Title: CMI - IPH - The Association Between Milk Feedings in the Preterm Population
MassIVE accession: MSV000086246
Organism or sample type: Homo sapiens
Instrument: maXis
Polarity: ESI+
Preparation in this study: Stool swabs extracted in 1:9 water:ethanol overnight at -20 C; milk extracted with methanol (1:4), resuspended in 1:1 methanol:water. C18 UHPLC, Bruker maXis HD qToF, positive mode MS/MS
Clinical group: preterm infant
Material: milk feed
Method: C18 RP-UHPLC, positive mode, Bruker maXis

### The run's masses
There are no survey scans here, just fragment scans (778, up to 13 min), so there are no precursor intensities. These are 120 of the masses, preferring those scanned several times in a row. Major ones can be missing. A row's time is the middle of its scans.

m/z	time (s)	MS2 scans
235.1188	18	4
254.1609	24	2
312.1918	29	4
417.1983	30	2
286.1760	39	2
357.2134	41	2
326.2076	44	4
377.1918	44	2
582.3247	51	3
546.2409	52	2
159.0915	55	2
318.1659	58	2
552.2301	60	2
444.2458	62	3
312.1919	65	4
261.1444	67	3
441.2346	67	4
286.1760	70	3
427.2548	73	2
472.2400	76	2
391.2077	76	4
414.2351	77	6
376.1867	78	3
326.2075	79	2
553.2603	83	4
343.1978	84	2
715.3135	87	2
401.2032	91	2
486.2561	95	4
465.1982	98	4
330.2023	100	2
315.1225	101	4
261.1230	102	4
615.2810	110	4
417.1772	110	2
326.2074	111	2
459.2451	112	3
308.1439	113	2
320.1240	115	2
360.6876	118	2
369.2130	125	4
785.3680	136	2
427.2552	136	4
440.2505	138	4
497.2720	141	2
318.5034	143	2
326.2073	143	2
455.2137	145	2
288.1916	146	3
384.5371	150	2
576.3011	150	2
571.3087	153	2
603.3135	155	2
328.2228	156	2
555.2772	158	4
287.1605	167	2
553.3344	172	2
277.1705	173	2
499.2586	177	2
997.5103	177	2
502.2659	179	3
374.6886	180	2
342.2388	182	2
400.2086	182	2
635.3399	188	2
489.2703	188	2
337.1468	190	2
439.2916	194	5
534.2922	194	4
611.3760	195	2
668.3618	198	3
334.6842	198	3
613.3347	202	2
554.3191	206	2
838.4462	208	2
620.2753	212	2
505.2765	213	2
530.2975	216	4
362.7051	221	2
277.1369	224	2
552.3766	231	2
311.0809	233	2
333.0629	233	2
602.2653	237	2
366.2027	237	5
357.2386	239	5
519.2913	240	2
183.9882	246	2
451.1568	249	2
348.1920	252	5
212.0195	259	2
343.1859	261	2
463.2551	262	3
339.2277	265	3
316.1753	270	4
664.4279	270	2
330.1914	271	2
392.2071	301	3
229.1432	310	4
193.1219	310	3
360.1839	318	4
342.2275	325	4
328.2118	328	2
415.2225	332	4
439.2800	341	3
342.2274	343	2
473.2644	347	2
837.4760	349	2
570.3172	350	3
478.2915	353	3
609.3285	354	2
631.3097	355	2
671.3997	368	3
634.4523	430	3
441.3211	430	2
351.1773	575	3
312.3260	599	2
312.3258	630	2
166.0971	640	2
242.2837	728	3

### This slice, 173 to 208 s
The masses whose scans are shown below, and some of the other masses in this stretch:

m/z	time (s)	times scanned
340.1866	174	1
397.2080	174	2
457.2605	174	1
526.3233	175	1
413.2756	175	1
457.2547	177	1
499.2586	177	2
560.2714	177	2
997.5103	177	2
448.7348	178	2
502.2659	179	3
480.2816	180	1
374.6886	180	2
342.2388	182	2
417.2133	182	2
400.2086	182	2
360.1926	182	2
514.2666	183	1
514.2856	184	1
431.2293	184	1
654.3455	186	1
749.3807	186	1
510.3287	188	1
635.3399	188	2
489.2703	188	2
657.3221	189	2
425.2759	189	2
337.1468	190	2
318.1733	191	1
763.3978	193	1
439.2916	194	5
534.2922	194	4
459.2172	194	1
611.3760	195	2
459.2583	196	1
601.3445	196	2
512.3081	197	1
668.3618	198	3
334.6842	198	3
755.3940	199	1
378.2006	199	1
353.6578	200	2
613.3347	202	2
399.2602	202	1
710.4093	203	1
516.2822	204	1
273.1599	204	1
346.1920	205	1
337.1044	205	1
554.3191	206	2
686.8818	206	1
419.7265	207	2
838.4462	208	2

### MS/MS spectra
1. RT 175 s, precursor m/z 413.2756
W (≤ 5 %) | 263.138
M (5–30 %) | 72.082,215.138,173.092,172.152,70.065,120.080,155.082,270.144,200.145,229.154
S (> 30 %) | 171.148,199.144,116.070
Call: Likely formula C20H36N4O5 ([M+H]+, ion C20H37N4O5+). Confidence 0.99. Class: Polypeptides.
Annotated peaks:
- m/z 270.144 C12H20N3O4+
- m/z 229.154 C11H21N2O3+
- m/z 215.138 C10H19N2O3+
- m/z 199.144 C10H19N2O2+
- m/z 173.092 C7H13N2O3+
- m/z 171.148 C9H19N2O+
- m/z 155.082 C7H11N2O2+
- m/z 120.080 C8H10N+
- m/z 116.070 C5H10NO2+
- m/z 70.065 C4H8N+
Candidates for C20H36N4O5 [M+H]+, with the chance of each:
- CC(C)C(N)C(=O)NC(C(=O)NC(C(=O)N1CCCC1C(=O)O)C(C)C)C(C)C (in silico) (0.19)
- not listed (0.81)

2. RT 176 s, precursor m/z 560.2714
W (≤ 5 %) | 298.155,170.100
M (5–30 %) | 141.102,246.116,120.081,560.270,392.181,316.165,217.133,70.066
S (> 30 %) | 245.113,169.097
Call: [M+H]+ of C27H37N5O8; probably CC(N)C(=O)N1CCCC1C(=O)NC(Cc1ccccc1)C(=O)N1CCCC1C(=O)NC(CCC(=O)O)C(=O)O or a near isomer. Confidence 0.78. Class: Polypeptides.
Annotated peaks:
- m/z 560.270 C27H38N5O8+ precursor
- m/z 392.181 C19H26N3O6+
- m/z 316.165 C17H22N3O3+
- m/z 245.113 C10H17N2O5+
- m/z 217.133 C13H17N2O+
- m/z 169.097 C8H13N2O2+
- m/z 141.102 C7H13N2O+
- m/z 120.081 C8H10N+
- m/z 70.066 C4H8N+

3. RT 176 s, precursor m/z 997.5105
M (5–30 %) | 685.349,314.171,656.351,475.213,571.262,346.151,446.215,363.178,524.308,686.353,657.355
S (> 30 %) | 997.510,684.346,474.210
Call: Likely formula C46H68N12O13 ([M+H]+, ion C46H69N12O13+). Confidence 0.73.
Annotated peaks:
- m/z 997.510 C46H69N12O13+ precursor
- m/z 446.215 C20H28N7O5+
- m/z 314.171 C14H24N3O5+
Candidates for C46H68N12O13 [M+H]+, with the chance of each:
- CC(C)CC(NC(=O)C1CCCN1C(=O)C(CCC(N)=O)NC(=O)C(Cc1cnc[nH]1)NC(=O)C1CCCN1C(=O)C1CCC(=O)N1)C(=O)N1CCCC1C(=O)N1CCCC1C(=O)NC(C(=O)O)C(C)O (in silico) (0.08)
- CCC(C)C(NC(=O)C1CCCN1C(=O)C(CCC(N)=O)NC(=O)C(Cc1cnc[nH]1)NC(=O)C1CCCN1C(=O)C1CCC(=O)N1)C(=O)N1CCCC1C(=O)N1CCCC1C(=O)NC(C(=O)O)C(C)O (in silico) (0.03)
- not listed (0.89)

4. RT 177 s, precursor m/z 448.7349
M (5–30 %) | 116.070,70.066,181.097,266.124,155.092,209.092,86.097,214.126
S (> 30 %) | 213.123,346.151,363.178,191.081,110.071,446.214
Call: Small ions: 116.070 C5H10NO2+, 110.071 C5H8N3+, 86.097 C5H12N+. Often a marker: 110.071 (histidine immonium); isomers are possible. Formula: undetermined. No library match.

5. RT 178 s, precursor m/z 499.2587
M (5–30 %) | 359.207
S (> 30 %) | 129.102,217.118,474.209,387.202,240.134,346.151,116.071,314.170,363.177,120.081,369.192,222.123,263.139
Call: Small ions: 129.102 C6H13N2O+, 120.081 C8H10N+, 116.071 C5H10NO2+. Often a marker: 120.081 (phenylalanine immonium); isomers are possible. Formula: undetermined. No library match.

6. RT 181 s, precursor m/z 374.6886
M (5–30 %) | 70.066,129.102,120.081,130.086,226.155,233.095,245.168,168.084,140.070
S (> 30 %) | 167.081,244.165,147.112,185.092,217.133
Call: Small ions: 167.081 C8H11N2O2+, 147.112 C6H15N2O2+, 130.086 C6H12NO2+, 129.102 C6H13N2O+, 120.081 C8H10N+. Often a marker: 120.081 (phenylalanine immonium); isomers are possible. Formula: undetermined. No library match.

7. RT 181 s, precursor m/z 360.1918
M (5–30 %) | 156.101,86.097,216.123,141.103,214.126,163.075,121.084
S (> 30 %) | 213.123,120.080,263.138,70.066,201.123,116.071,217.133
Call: [M+H]+ of C19H25N3O4; probably Phe-Pro-Pro, NC(Cc1ccccc1)C(=O)N1CCCC1C(=O)N1CCCC1C(=O)O or a near isomer. This scan alone may not settle the call. Confidence 0.73.
Annotated peaks:
- m/z 263.138 C14H19N2O3+ (C5H7NO lost)
- m/z 217.133 C13H17N2O+
- m/z 216.123 C10H18NO4+
- m/z 213.123 C10H17N2O3+
- m/z 201.123 C9H17N2O3+
- m/z 163.075 C10H11O2+
- m/z 156.101 C8H14NO2+
- m/z 141.103 C7H13N2O+
- m/z 120.080 C8H10N+
- m/z 116.071 C5H10NO2+
- m/z 86.097 C5H12N+
- m/z 70.066 C4H8N+

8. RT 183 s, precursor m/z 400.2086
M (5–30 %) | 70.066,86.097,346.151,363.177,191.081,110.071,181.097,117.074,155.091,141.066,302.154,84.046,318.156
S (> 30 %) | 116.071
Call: Small ions: 141.066 C6H9N2O2+, 116.071 C5H10NO2+, 110.071 C5H8N3+, 86.097 C5H12N+. Often a marker: 110.071 (histidine immonium), 86.097 (leucine or isoleucine immonium); isomers are possible. Tentative formulas, best first: C19H26N7O3+, score 0.10. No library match.

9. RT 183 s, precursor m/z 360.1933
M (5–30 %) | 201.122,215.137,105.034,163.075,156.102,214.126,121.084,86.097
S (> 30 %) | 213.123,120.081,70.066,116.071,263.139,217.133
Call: [M+H]+ of C19H25N3O4; probably Phe-Pro-Pro, NC(Cc1ccccc1)C(=O)N1CCCC1C(=O)N1CCCC1C(=O)O or a near isomer. Confidence 0.76.
Annotated peaks:
- m/z 263.139 C14H19N2O3+ (C5H7NO lost)
- m/z 217.133 C13H17N2O+
- m/z 213.123 C10H17N2O3+
- m/z 201.122 C9H17N2O3+
- m/z 163.075 C10H11O2+
- m/z 156.102 C8H14NO2+
- m/z 120.081 C8H10N+
- m/z 116.071 C5H10NO2+
- m/z 105.034 C7H5O+
- m/z 86.097 C5H12N+

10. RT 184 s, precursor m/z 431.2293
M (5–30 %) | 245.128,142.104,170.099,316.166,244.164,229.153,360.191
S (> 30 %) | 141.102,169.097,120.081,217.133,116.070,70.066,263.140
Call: Likely formula C22H30N4O5 ([M+H]+, ion C22H31N4O5+). Confidence 0.99. Class: Polypeptides.
Annotated peaks:
- m/z 360.191 C19H26N3O4+ (C3H5NO lost)
- m/z 316.166 C17H22N3O3+
- m/z 263.140 C14H19N2O3+
- m/z 245.128 C14H17N2O2+
- m/z 217.133 C13H17N2O+
- m/z 169.097 C8H13N2O2+
- m/z 141.102 C7H13N2O+
- m/z 120.081 C8H10N+
- m/z 116.070 C5H10NO2+
- m/z 70.066 C4H8N+
Candidates for C22H30N4O5 [M+H]+, with the chance of each:
- CC(N)C(=O)N1CCCC1C(=O)NC(Cc1ccccc1)C(=O)N1CCCC1C(=O)O (in silico) (0.22)
- not listed (0.78)

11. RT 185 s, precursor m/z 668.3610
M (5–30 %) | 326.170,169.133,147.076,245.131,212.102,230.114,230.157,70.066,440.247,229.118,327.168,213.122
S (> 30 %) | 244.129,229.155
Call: Best ion formula, uncertain: C30H50N7O10+. Confidence 0.59.
Annotated peaks:
- m/z 440.247 C15H34N7O8+
- m/z 326.170 C15H24N3O5+
- m/z 244.129 C10H18N3O4+
- m/z 230.114 C9H16N3O4+
- m/z 229.155 C11H21N2O3+
- m/z 229.118 C10H17N2O4+
- m/z 212.102 C9H14N3O3+
- m/z 169.133 C9H17N2O+
- m/z 147.076 C5H11N2O3+

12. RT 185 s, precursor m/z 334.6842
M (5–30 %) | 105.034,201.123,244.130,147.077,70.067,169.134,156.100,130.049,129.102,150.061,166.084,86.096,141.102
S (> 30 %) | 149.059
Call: Small ions: 129.102 C6H13N2O+. Formula: undetermined. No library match.

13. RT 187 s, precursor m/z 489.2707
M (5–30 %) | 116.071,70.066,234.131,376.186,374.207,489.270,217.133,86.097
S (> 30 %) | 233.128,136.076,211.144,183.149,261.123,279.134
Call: Tentatively CC(C)CC(N)C(=O)N1CCCC1C(=O)NC(Cc1ccc(O)cc1)C(=O)N1CCCC1C(=O)O or a related isomer (C25H36N4O6, [M+H]+). Confidence 0.53. Class: Polypeptides.
Annotated peaks:
- m/z 489.270 C25H37N4O6+ precursor
- m/z 376.186 C19H26N3O5+
- m/z 374.207 C20H28N3O4+
- m/z 279.134 C14H19N2O4+
- m/z 261.123 C14H17N2O3+
- m/z 233.128 C13H17N2O2+
- m/z 217.133 C13H17N2O+
- m/z 211.144 C11H19N2O2+
- m/z 183.149 C10H19N2O+
- m/z 136.076 C8H10NO+
- m/z 116.071 C5H10NO2+
- m/z 86.097 C5H12N+
- m/z 70.066 C4H8N+
Candidates for C25H36N4O6 [M+H]+, with the chance of each:
- CC(C)CC(N)C(=O)N1CCCC1C(=O)NC(Cc1ccc(O)cc1)C(=O)N1CCCC1C(=O)O (0.34)
- CCC(C)C(N)C(=O)N1CCCC1C(=O)NC(Cc1ccc(O)cc1)C(=O)N1CCCC1C(=O)O (in silico) (0.06)
- not listed (0.60)

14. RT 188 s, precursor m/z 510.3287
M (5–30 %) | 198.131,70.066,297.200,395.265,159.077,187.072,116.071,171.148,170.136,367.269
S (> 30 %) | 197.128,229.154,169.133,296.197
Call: Likely formula C25H43N5O6 ([M+H]+, ion C25H44N5O6+). Confidence 0.99. Class: Polypeptides.
Annotated peaks:
- m/z 395.265 C20H35N4O4+
- m/z 367.269 C19H35N4O3+
- m/z 296.197 C15H26N3O3+
- m/z 229.154 C11H21N2O3+
- m/z 197.128 C10H17N2O2+
- m/z 187.072 C7H11N2O4+
- m/z 171.148 C9H19N2O+
- m/z 169.133 C9H17N2O+
- m/z 159.077 C6H11N2O3+
- m/z 116.071 C5H10NO2+
- m/z 70.066 C4H8N+
Candidates for C25H43N5O6 [M+H]+, with the chance of each:
- CC(C)C(NC(=O)C1CCCN1)C(=O)NC(C(=O)NC(C(=O)N1CCCC1C(=O)O)C(C)C)C(C)C (in silico) (0.16)
- CC(C)C(N)C(=O)NC(C(=O)N1CCCC1C(=O)NC(C(=O)N1CCCC1C(=O)O)C(C)C)C(C)C (0.08)
- CC(C)C(N)C(=O)NC(C(=O)NC(C(=O)N1CCCC1C(=O)N1CCCC1C(=O)O)C(C)C)C(C)C (0.07)
- not listed (0.69)

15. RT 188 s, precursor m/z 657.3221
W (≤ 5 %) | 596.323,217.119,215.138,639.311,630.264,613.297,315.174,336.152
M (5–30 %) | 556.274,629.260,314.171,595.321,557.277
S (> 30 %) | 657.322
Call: Likely formula C30H46N6O9 ([M+Na]+, ion C30H46N6NaO9+). Another ion of the same compound would help confirm this. Confidence 0.88.
Annotated peaks:
- m/z 657.322 C30H46N6NaO9+ precursor
- m/z 639.311 C30H44N6NaO8+ (H2O lost)
- m/z 595.321 C29H44N6NaO6+ (CH2O3 lost)
- m/z 556.274 C26H39N5NaO7+
- m/z 336.152 C14H23N3NaO5+
- m/z 314.171 C14H24N3O5+
- m/z 215.138 C10H19N2O3+

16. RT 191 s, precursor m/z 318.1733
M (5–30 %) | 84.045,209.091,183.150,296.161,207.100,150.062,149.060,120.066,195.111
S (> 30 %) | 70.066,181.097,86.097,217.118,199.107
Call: Small ions: 86.097 C5H12N+. Often a marker: 86.097 (leucine or isoleucine immonium); isomers are possible. Formula: undetermined. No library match.

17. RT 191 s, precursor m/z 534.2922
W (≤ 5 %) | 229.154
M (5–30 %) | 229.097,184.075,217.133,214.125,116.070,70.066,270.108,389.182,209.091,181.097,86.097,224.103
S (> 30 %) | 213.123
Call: Likely formula C26H39N5O7 ([M+H]+, ion C26H40N5O7+). Confidence 0.81. Class: Polypeptides.
Annotated peaks:
- m/z 389.182 C19H25N4O5+
- m/z 270.108 C11H16N3O5+
- m/z 229.154 C11H21N2O3+
- m/z 229.097 C13H13N2O2+
- m/z 224.103 C10H14N3O3+
- m/z 217.133 C13H17N2O+
- m/z 213.123 C10H17N2O3+
- m/z 209.091 C10H13N2O3+
- m/z 184.075 C12H10NO+
- m/z 181.097 C9H13N2O2+
- m/z 116.070 C5H10NO2+
- m/z 86.097 C5H12N+

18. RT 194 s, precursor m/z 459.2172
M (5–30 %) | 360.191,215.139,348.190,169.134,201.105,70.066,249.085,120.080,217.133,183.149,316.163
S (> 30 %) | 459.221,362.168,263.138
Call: Small ions: 169.134 C9H17N2O+, 120.080 C8H10N+. Often a marker: 120.080 (phenylalanine immonium); isomers are possible. Formula: undetermined. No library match.

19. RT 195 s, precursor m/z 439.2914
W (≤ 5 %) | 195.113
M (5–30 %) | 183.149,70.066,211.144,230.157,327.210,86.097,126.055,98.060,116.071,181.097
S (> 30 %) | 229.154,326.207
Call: Likely formula C22H38N4O5 ([M+H]+, ion C22H39N4O5+). Confidence 0.96. Class: Polypeptides.
Annotated peaks:
- m/z 326.207 C16H28N3O4+
- m/z 229.154 C11H21N2O3+
- m/z 211.144 C11H19N2O2+
- m/z 195.113 C10H15N2O2+
- m/z 183.149 C10H19N2O+
- m/z 181.097 C9H13N2O2+
- m/z 126.055 C6H8NO2+
- m/z 116.071 C5H10NO2+
- m/z 98.060 C5H8NO+
- m/z 86.097 C5H12N+
- m/z 70.066 C4H8N+
Candidates for C22H38N4O5 [M+H]+, with the chance of each:
- CC(C)CC(N)C(=O)N1CCCC1C(=O)N1CCCC1C(=O)NC(CC(C)C)C(=O)O (0.04)
- CCC(C)C(NC(=O)C1CCCN1C(=O)C1CCCN1C(=O)C(N)CC(C)C)C(=O)O (in silico) (0.04)
- CCC(C)C(N)C(=O)N1CCCC1C(=O)N1CCCC1C(=O)NC(C(=O)O)C(C)CC (in silico) (0.03)
- CCC(C)C(N)C(=O)N1CCCC1C(=O)N1CCCC1C(=O)NC(CC(C)C)C(=O)O (in silico) (0.03)
- not listed (0.86)

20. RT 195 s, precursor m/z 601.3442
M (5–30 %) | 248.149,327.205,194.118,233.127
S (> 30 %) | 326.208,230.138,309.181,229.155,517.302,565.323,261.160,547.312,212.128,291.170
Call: Likely formula C28H48N4O10 ([M+H]+, ion C28H49N4O10+). Confidence 0.95. Class: Polypeptides.
Annotated peaks:
- m/z 565.323 C28H45N4O8+ (2 H2O lost)
- m/z 547.312 C28H43N4O7+ (3 H2O lost)
- m/z 327.205 C17H29NO5+•
- m/z 326.208 C16H28N3O4+
- m/z 309.181 C16H25N2O4+
- m/z 291.170 C16H23N2O3+
- m/z 261.160 C15H21N2O2+
- m/z 248.149 C11H22NO5+
- m/z 230.138 C11H20NO4+
- m/z 229.155 C11H21N2O3+
- m/z 212.128 C11H18NO3+
- m/z 194.118 C11H16NO2+

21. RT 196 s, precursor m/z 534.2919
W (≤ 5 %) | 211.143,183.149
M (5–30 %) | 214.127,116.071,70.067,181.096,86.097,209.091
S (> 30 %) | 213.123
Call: Ion formula C26H40N5O7+; adduct and structure open. Confidence 0.97.
Annotated peaks:
- m/z 213.123 C10H17N2O3+
- m/z 211.143 C11H19N2O2+
- m/z 209.091 C10H13N2O3+
- m/z 181.096 C9H13N2O2+
- m/z 116.071 C5H10NO2+
- m/z 86.097 C5H12N+

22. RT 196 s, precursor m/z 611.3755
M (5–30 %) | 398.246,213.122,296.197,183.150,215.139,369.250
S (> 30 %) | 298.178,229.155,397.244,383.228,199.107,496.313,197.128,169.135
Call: Likely formula C29H50N6O8 ([M+H]+, ion C29H51N6O8+). Confidence 0.99. Class: Polypeptides.
Annotated peaks:
- m/z 496.313 C24H42N5O6+
- m/z 397.244 C19H33N4O5+
- m/z 383.228 C18H31N4O5+
- m/z 369.250 C18H33N4O4+
- m/z 298.178 C16H26O5+•
- m/z 296.197 C15H26N3O3+
- m/z 229.155 C11H21N2O3+
- m/z 215.139 C10H19N2O3+
- m/z 213.122 C8H15N5O2+•
- m/z 197.128 C10H17N2O2+
Candidates for C29H50N6O8 [M+H]+, with the chance of each:
- CC(C)C(NC(=O)C(NC(=O)C1CCCN1C(=O)C(N)C(C)O)C(C)C)C(=O)NC(C(=O)N1CCCC1C(=O)O)C(C)C (in silico) (0.15)
- not listed (0.85)

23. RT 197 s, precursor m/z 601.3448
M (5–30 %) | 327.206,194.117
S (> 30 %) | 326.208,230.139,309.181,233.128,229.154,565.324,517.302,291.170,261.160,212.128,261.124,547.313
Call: Best ion formula, uncertain: C28H49N4O10+. Confidence 0.76.
Annotated peaks:
- m/z 565.324 C28H45N4O8+ (2 H2O lost)
- m/z 547.313 C28H43N4O7+ (3 H2O lost)
- m/z 327.206 C20H27N2O2+
- m/z 326.208 C16H28N3O4+
- m/z 309.181 C16H25N2O4+
- m/z 291.170 C16H23N2O3+
- m/z 261.160 C15H21N2O2+
- m/z 261.124 C14H17N2O3+
- m/z 233.128 C13H17N2O2+
- m/z 230.139 C11H20NO4+
- m/z 229.154 C11H21N2O3+
- m/z 212.128 C11H18NO3+
- m/z 194.117 C11H16NO2+

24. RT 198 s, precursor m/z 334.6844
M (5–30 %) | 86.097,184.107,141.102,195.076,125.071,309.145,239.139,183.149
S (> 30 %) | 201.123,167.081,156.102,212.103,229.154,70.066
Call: Small ions: 125.071 C6H9N2O+, 86.097 C5H12N+. Often a marker: 86.097 (leucine or isoleucine immonium); isomers are possible. Formula: undetermined. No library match.

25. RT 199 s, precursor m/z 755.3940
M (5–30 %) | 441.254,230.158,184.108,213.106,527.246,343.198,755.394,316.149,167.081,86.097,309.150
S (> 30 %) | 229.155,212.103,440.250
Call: Likely formula C33H54N8O12 ([M+H]+, ion C33H55N8O12+). Confidence 0.95.
Annotated peaks:
- m/z 755.394 C33H55N8O12+ precursor
- m/z 527.246 C22H35N6O9+
- m/z 316.149 C13H22N3O6+
- m/z 229.155 C11H21N2O3+
- m/z 212.103 C9H14N3O3+
- m/z 184.108 C8H14N3O2+
- m/z 167.081 C8H11N2O2+
- m/z 86.097 C5H12N+

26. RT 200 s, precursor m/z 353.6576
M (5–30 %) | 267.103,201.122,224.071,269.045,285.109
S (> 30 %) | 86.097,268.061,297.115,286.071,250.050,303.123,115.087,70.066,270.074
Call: Small ions: 115.087 C5H11N2O+, 86.097 C5H12N+. Often a marker: 86.097 (leucine or isoleucine immonium); isomers are possible. Formula: undetermined. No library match.

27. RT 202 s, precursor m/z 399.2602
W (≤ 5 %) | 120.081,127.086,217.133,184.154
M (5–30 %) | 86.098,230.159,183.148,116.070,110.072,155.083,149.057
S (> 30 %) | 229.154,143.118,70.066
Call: Likely formula C19H34N4O5 ([M+H]+, ion C19H35N4O5+). Confidence 0.95.
Annotated peaks:
- m/z 229.154 C11H21N2O3+
- m/z 217.133 C13H17N2O+
- m/z 183.148 C10H19N2O+
- m/z 143.118 C7H15N2O+
- m/z 127.086 C6H11N2O+
- m/z 120.081 C8H10N+
- m/z 116.070 C5H10NO2+
- m/z 110.072 C5H8N3+
- m/z 70.066 C4H8N+
Candidates for C19H34N4O5 [M+H]+, with the chance of each:
- CCC(C)C(NC(=O)C1CCCN1C(=O)C(NC(=O)C(C)N)C(C)C)C(=O)O (0.18)
- CCC(C)C(NC(=O)C1CCCN1C(=O)C(NC(=O)CN)C(C)CC)C(=O)O (in silico) (0.03)
- not listed (0.79)

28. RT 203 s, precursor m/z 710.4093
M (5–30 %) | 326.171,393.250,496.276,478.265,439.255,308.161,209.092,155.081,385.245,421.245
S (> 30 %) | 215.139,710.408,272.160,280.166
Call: Tentatively CC(C)CC(NC(=O)C(NC(=O)C1CCCN1C(=O)C(N)CCC(=O)O)C(C)C)C(=O)NCC(=O)N1CCCC1C(=O)NC(C(=O)O)C(C)C or a related isomer (C33H55N7O10, [M+H]+). Confidence 0.66. Class: Polypeptides.
Annotated peaks:
- m/z 710.408 C33H56N7O10+ precursor
- m/z 496.276 C23H38N5O7+
- m/z 421.245 C21H33N4O5+
- m/z 393.250 C20H33N4O4+
- m/z 385.245 C18H33N4O5+
- m/z 326.171 C15H24N3O5+
- m/z 280.166 C14H22N3O3+
- m/z 272.160 C12H22N3O4+
- m/z 215.139 C10H19N2O3+
- m/z 209.092 C10H13N2O3+
- m/z 155.081 C7H11N2O2+

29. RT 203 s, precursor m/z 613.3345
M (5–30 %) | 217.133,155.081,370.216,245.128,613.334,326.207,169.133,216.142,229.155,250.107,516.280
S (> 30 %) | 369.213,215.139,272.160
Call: Likely formula C31H44N6O7 ([M+H]+, ion C31H45N6O7+). Confidence 0.92. Class: Polypeptides.
Annotated peaks:
- m/z 613.334 C31H45N6O7+ precursor
- m/z 516.280 C26H38N5O6+ (C5H7NO lost)
- m/z 369.213 C17H29N4O5+
- m/z 326.207 C16H28N3O4+
- m/z 272.160 C12H22N3O4+
- m/z 250.107 C13H16NO4+
- m/z 245.128 C14H17N2O2+
- m/z 229.155 C11H21N2O3+
- m/z 217.133 C13H17N2O+
- m/z 215.139 C10H19N2O3+
- m/z 169.133 C9H17N2O+
- m/z 155.081 C7H11N2O2+
Candidates for C31H44N6O7 [M+H]+, with the chance of each:
- CC(C)C(NC(=O)C1CCCN1C(=O)CNC(=O)C1CCCN1C(=O)C(Cc1ccccc1)NC(=O)C1CCCN1)C(=O)O (in silico) (0.22)
- not listed (0.78)

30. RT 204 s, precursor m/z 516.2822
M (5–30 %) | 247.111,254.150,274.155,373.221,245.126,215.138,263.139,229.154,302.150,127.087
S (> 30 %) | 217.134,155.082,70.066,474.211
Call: Small ions: 155.082 C7H11N2O2+. Formula: undetermined. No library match.

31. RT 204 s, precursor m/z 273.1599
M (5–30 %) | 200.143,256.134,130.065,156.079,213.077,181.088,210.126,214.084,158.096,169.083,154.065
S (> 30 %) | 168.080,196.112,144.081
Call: Likely formula C16H20N2O2 ([M+H]+, ion C16H21N2O2+). Confidence 0.99.
Annotated peaks:
- m/z 256.134 C16H18NO2+ (NH3 lost)
- m/z 200.143 C14H18N+ (C2H3NO2 lost)
- m/z 196.112 C14H14N+ (C2H7NO2 lost)
- m/z 181.088 C13H11N+•
- m/z 168.080 C12H10N+
- m/z 158.096 C11H12N+
- m/z 154.065 C11H8N+
- m/z 144.081 C10H10N+
- m/z 130.065 C9H8N+
Candidates for C16H20N2O2 [M+H]+, with the chance of each:
- CC(C)CC1NC(C(=O)O)Cc2c1[nH]c1ccccc21 (0.25)
- CCCCC1NC(C(=O)O)Cc2c1[nH]c1ccccc21 (0.06)
- CC(C)=CCc1[nH]c2ccccc2c1CC(N)C(=O)O (0.04)
- not listed (0.65)

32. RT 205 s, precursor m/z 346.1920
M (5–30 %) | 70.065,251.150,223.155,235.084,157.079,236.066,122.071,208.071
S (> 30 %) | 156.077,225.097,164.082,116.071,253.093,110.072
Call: Small ions: 156.077 C6H10N3O2+, 122.071 C6H8N3+, 116.071 C5H10NO2+, 110.072 C5H8N3+, 70.065 C4H8N+. Often a marker: 110.072 (histidine immonium), 70.065 (proline immonium); isomers are possible. Formula: undetermined. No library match.

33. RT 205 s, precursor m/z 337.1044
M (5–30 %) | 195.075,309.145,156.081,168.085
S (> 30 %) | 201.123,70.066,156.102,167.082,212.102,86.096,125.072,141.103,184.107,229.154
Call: Small ions: 167.082 C8H11N2O2+, 156.102 C8H14NO2+, 156.081 C11H10N+, 86.096 C5H12N+. Often a marker: 86.096 (leucine or isoleucine immonium); isomers are possible. Formula: undetermined. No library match.

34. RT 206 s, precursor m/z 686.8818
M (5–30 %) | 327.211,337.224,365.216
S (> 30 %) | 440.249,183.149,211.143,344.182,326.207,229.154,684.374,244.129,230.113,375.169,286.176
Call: Formula: undetermined. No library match.

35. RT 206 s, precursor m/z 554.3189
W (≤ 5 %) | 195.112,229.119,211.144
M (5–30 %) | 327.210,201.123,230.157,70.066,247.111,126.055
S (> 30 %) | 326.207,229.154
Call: Likely formula C26H43N5O8 ([M+H]+, ion C26H44N5O8+). Confidence 0.92. Class: Polypeptides.
Annotated peaks:
- m/z 326.207 C16H28N3O4+
- m/z 247.111 C18H15O+
- m/z 229.154 C11H21N2O3+
- m/z 201.123 C9H17N2O3+
- m/z 195.112 C10H15N2O2+
- m/z 126.055 C6H8NO2+
- m/z 70.066 C4H8N+
Candidates for C26H43N5O8 [M+H]+, with the chance of each:
- CCC(C)C(NC(=O)C1CCCN1C(=O)C1CCCN1C(=O)C(NC(=O)C(N)CC(=O)O)C(C)CC)C(=O)O (in silico) (0.08)
- CCC(C)C(NC(=O)C(N)CC(=O)O)C(=O)N1CCCC1C(=O)N1CCCC1C(=O)NC(CC(C)C)C(=O)O (in silico) (0.03)
- not listed (0.89)

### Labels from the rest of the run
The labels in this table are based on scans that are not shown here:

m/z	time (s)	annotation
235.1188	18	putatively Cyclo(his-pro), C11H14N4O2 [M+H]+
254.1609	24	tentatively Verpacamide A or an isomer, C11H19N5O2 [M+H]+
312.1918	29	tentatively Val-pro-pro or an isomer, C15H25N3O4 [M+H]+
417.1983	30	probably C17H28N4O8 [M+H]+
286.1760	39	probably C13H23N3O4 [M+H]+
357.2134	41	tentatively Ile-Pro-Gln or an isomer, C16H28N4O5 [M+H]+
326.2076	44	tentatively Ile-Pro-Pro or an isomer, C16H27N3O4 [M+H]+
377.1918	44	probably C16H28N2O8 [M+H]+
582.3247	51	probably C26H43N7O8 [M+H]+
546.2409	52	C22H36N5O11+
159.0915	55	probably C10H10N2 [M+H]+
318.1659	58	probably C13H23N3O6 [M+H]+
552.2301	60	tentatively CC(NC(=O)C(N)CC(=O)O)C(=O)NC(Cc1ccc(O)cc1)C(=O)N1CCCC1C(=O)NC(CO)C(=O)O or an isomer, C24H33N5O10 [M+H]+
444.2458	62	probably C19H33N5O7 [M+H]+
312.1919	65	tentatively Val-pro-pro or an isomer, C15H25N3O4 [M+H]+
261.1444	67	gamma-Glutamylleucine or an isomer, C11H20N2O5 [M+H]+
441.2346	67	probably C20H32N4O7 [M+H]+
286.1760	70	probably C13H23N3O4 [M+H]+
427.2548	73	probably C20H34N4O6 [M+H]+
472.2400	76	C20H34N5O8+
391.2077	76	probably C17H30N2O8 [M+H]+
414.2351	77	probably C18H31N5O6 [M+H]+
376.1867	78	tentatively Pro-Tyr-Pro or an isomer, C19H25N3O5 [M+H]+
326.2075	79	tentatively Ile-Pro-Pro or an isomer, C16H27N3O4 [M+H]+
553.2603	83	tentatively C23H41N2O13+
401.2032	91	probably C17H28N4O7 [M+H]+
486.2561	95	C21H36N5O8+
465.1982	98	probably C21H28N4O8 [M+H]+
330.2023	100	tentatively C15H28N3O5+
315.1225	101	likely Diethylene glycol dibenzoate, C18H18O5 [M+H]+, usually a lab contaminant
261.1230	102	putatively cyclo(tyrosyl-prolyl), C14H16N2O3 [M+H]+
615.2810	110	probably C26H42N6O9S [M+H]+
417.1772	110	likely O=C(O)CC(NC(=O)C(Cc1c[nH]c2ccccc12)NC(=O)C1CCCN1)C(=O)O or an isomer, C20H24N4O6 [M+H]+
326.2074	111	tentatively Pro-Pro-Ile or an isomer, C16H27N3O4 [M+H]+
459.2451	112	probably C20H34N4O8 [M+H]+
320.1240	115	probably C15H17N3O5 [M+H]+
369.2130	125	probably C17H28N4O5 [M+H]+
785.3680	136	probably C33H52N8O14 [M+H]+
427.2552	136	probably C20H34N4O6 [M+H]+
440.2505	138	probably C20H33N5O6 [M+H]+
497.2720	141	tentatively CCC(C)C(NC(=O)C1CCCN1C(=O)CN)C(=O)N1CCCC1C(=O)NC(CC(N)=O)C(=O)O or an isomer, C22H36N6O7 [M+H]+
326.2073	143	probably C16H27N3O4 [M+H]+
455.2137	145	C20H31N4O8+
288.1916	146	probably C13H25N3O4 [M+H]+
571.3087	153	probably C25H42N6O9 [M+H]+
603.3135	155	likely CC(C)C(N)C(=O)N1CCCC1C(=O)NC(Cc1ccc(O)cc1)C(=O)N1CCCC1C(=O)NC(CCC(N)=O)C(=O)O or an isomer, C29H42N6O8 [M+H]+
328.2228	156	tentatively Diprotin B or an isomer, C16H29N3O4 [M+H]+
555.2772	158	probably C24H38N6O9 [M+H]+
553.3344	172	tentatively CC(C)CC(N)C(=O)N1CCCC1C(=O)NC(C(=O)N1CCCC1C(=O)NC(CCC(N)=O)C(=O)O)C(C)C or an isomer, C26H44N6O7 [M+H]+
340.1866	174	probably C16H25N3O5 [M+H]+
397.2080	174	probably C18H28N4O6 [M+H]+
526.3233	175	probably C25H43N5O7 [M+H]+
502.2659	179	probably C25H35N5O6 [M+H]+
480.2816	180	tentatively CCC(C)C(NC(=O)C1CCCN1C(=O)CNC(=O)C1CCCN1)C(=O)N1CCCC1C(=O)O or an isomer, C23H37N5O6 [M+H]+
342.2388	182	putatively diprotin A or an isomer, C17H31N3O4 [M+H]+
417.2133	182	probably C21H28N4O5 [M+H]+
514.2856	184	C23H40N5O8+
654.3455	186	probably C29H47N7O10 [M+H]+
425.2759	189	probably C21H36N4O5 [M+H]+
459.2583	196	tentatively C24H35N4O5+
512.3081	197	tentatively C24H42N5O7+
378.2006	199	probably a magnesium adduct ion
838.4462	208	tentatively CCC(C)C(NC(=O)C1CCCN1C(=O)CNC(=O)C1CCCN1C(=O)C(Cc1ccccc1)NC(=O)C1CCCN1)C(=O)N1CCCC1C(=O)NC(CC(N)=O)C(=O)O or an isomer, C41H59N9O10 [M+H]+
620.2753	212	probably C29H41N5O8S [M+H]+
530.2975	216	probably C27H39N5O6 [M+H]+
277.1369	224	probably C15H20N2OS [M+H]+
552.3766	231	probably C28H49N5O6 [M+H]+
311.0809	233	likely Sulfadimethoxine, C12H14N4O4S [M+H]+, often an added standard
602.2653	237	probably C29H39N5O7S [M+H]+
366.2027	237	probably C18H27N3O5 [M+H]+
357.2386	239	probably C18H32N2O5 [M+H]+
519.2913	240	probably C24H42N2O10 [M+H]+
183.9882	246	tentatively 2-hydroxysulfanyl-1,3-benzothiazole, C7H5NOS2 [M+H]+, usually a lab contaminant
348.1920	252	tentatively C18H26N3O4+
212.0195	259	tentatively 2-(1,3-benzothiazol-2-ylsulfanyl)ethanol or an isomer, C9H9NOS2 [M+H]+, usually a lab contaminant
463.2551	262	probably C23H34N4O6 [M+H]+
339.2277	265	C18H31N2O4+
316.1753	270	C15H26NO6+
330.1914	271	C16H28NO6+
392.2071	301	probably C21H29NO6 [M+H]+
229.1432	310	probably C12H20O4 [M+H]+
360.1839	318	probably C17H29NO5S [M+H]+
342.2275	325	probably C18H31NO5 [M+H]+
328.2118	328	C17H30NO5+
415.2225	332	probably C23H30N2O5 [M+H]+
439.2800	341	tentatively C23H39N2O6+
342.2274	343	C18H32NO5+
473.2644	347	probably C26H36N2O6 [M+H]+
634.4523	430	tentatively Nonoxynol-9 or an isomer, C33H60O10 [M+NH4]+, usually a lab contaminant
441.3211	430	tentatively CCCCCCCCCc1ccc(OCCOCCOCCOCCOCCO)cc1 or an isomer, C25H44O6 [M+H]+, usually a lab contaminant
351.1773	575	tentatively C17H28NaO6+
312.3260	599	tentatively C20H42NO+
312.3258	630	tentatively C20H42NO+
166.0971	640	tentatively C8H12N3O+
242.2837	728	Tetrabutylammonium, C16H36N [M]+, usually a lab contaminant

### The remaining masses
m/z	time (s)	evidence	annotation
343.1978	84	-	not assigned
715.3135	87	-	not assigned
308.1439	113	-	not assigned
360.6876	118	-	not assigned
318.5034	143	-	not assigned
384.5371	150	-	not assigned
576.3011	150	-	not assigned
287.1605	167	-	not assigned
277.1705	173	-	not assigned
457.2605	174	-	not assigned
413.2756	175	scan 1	probably C20H36N4O5 [M+H]+
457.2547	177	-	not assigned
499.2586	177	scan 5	not assigned
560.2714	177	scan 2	likely CC(N)C(=O)N1CCCC1C(=O)NC(Cc1ccccc1)C(=O)N1CCCC1C(=O)NC(CCC(=O)O)C(=O)O or an isomer, C27H37N5O8 [M+H]+
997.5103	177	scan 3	probably C46H68N12O13 [M+H]+
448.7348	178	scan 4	not assigned
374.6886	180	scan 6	not assigned
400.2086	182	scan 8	not assigned
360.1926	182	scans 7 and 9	likely Phe-Pro-Pro or an isomer, C19H25N3O4 [M+H]+
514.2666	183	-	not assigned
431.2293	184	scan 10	probably C22H30N4O5 [M+H]+
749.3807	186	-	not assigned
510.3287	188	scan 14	probably C25H43N5O6 [M+H]+
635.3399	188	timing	probably [M+H]+ of the molecule that gives 657.3221 (C30H46N6O9)
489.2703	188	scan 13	tentatively CC(C)CC(N)C(=O)N1CCCC1C(=O)NC(Cc1ccc(O)cc1)C(=O)N1CCCC1C(=O)O or an isomer, C25H36N4O6 [M+H]+
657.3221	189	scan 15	probably C30H46N6O9 [M+Na]+
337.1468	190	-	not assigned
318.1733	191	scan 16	not assigned
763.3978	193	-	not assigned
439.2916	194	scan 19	probably C22H38N4O5 [M+H]+
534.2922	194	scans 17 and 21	probably C26H39N5O7 [M+H]+
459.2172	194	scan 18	not assigned
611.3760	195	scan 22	probably C29H50N6O8 [M+H]+
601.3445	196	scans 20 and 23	probably C28H48N4O10 [M+H]+
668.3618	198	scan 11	tentatively C30H50N7O10+
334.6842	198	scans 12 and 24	not assigned
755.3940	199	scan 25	probably C33H54N8O12 [M+H]+
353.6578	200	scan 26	not assigned
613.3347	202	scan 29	probably C31H44N6O7 [M+H]+
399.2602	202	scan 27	probably C19H34N4O5 [M+H]+
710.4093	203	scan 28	tentatively CC(C)CC(NC(=O)C(NC(=O)C1CCCN1C(=O)C(N)CCC(=O)O)C(C)C)C(=O)NCC(=O)N1CCCC1C(=O)NC(C(=O)O)C(C)C or an isomer, C33H55N7O10 [M+H]+
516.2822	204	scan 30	not assigned
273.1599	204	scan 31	probably C16H20N2O2 [M+H]+
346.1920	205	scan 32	not assigned
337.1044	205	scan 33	not assigned
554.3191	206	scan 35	probably C26H43N5O8 [M+H]+
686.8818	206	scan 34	not assigned
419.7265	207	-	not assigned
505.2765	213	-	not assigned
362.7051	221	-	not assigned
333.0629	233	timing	probably [M+Na]+ of the molecule that gives 311.0809 (likely Sulfadimethoxine), often an added standard
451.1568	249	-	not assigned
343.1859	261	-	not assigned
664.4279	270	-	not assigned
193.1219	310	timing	probably [M+H-2H2O]+ of the molecule that gives 229.1432 (C12H20O4)
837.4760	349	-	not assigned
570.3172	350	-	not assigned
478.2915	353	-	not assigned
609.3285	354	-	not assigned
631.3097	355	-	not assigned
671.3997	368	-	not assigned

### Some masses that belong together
- At 189 s, 2 masses probably come from one molecule, C30H46N6O9: 657.3221 [M+Na]+ and 635.3399 [M+H]+.
- At 233 s, 2 masses probably come from one molecule, likely Sulfadimethoxine (C12H14N4O4S), often an added standard: 311.0809 [M+H]+ and 333.0629 [M+Na]+.
- At 310 s, 2 masses probably come from one molecule, C12H20O4: 229.1432 [M+H]+ and 193.1219 [M+H-2H2O]+.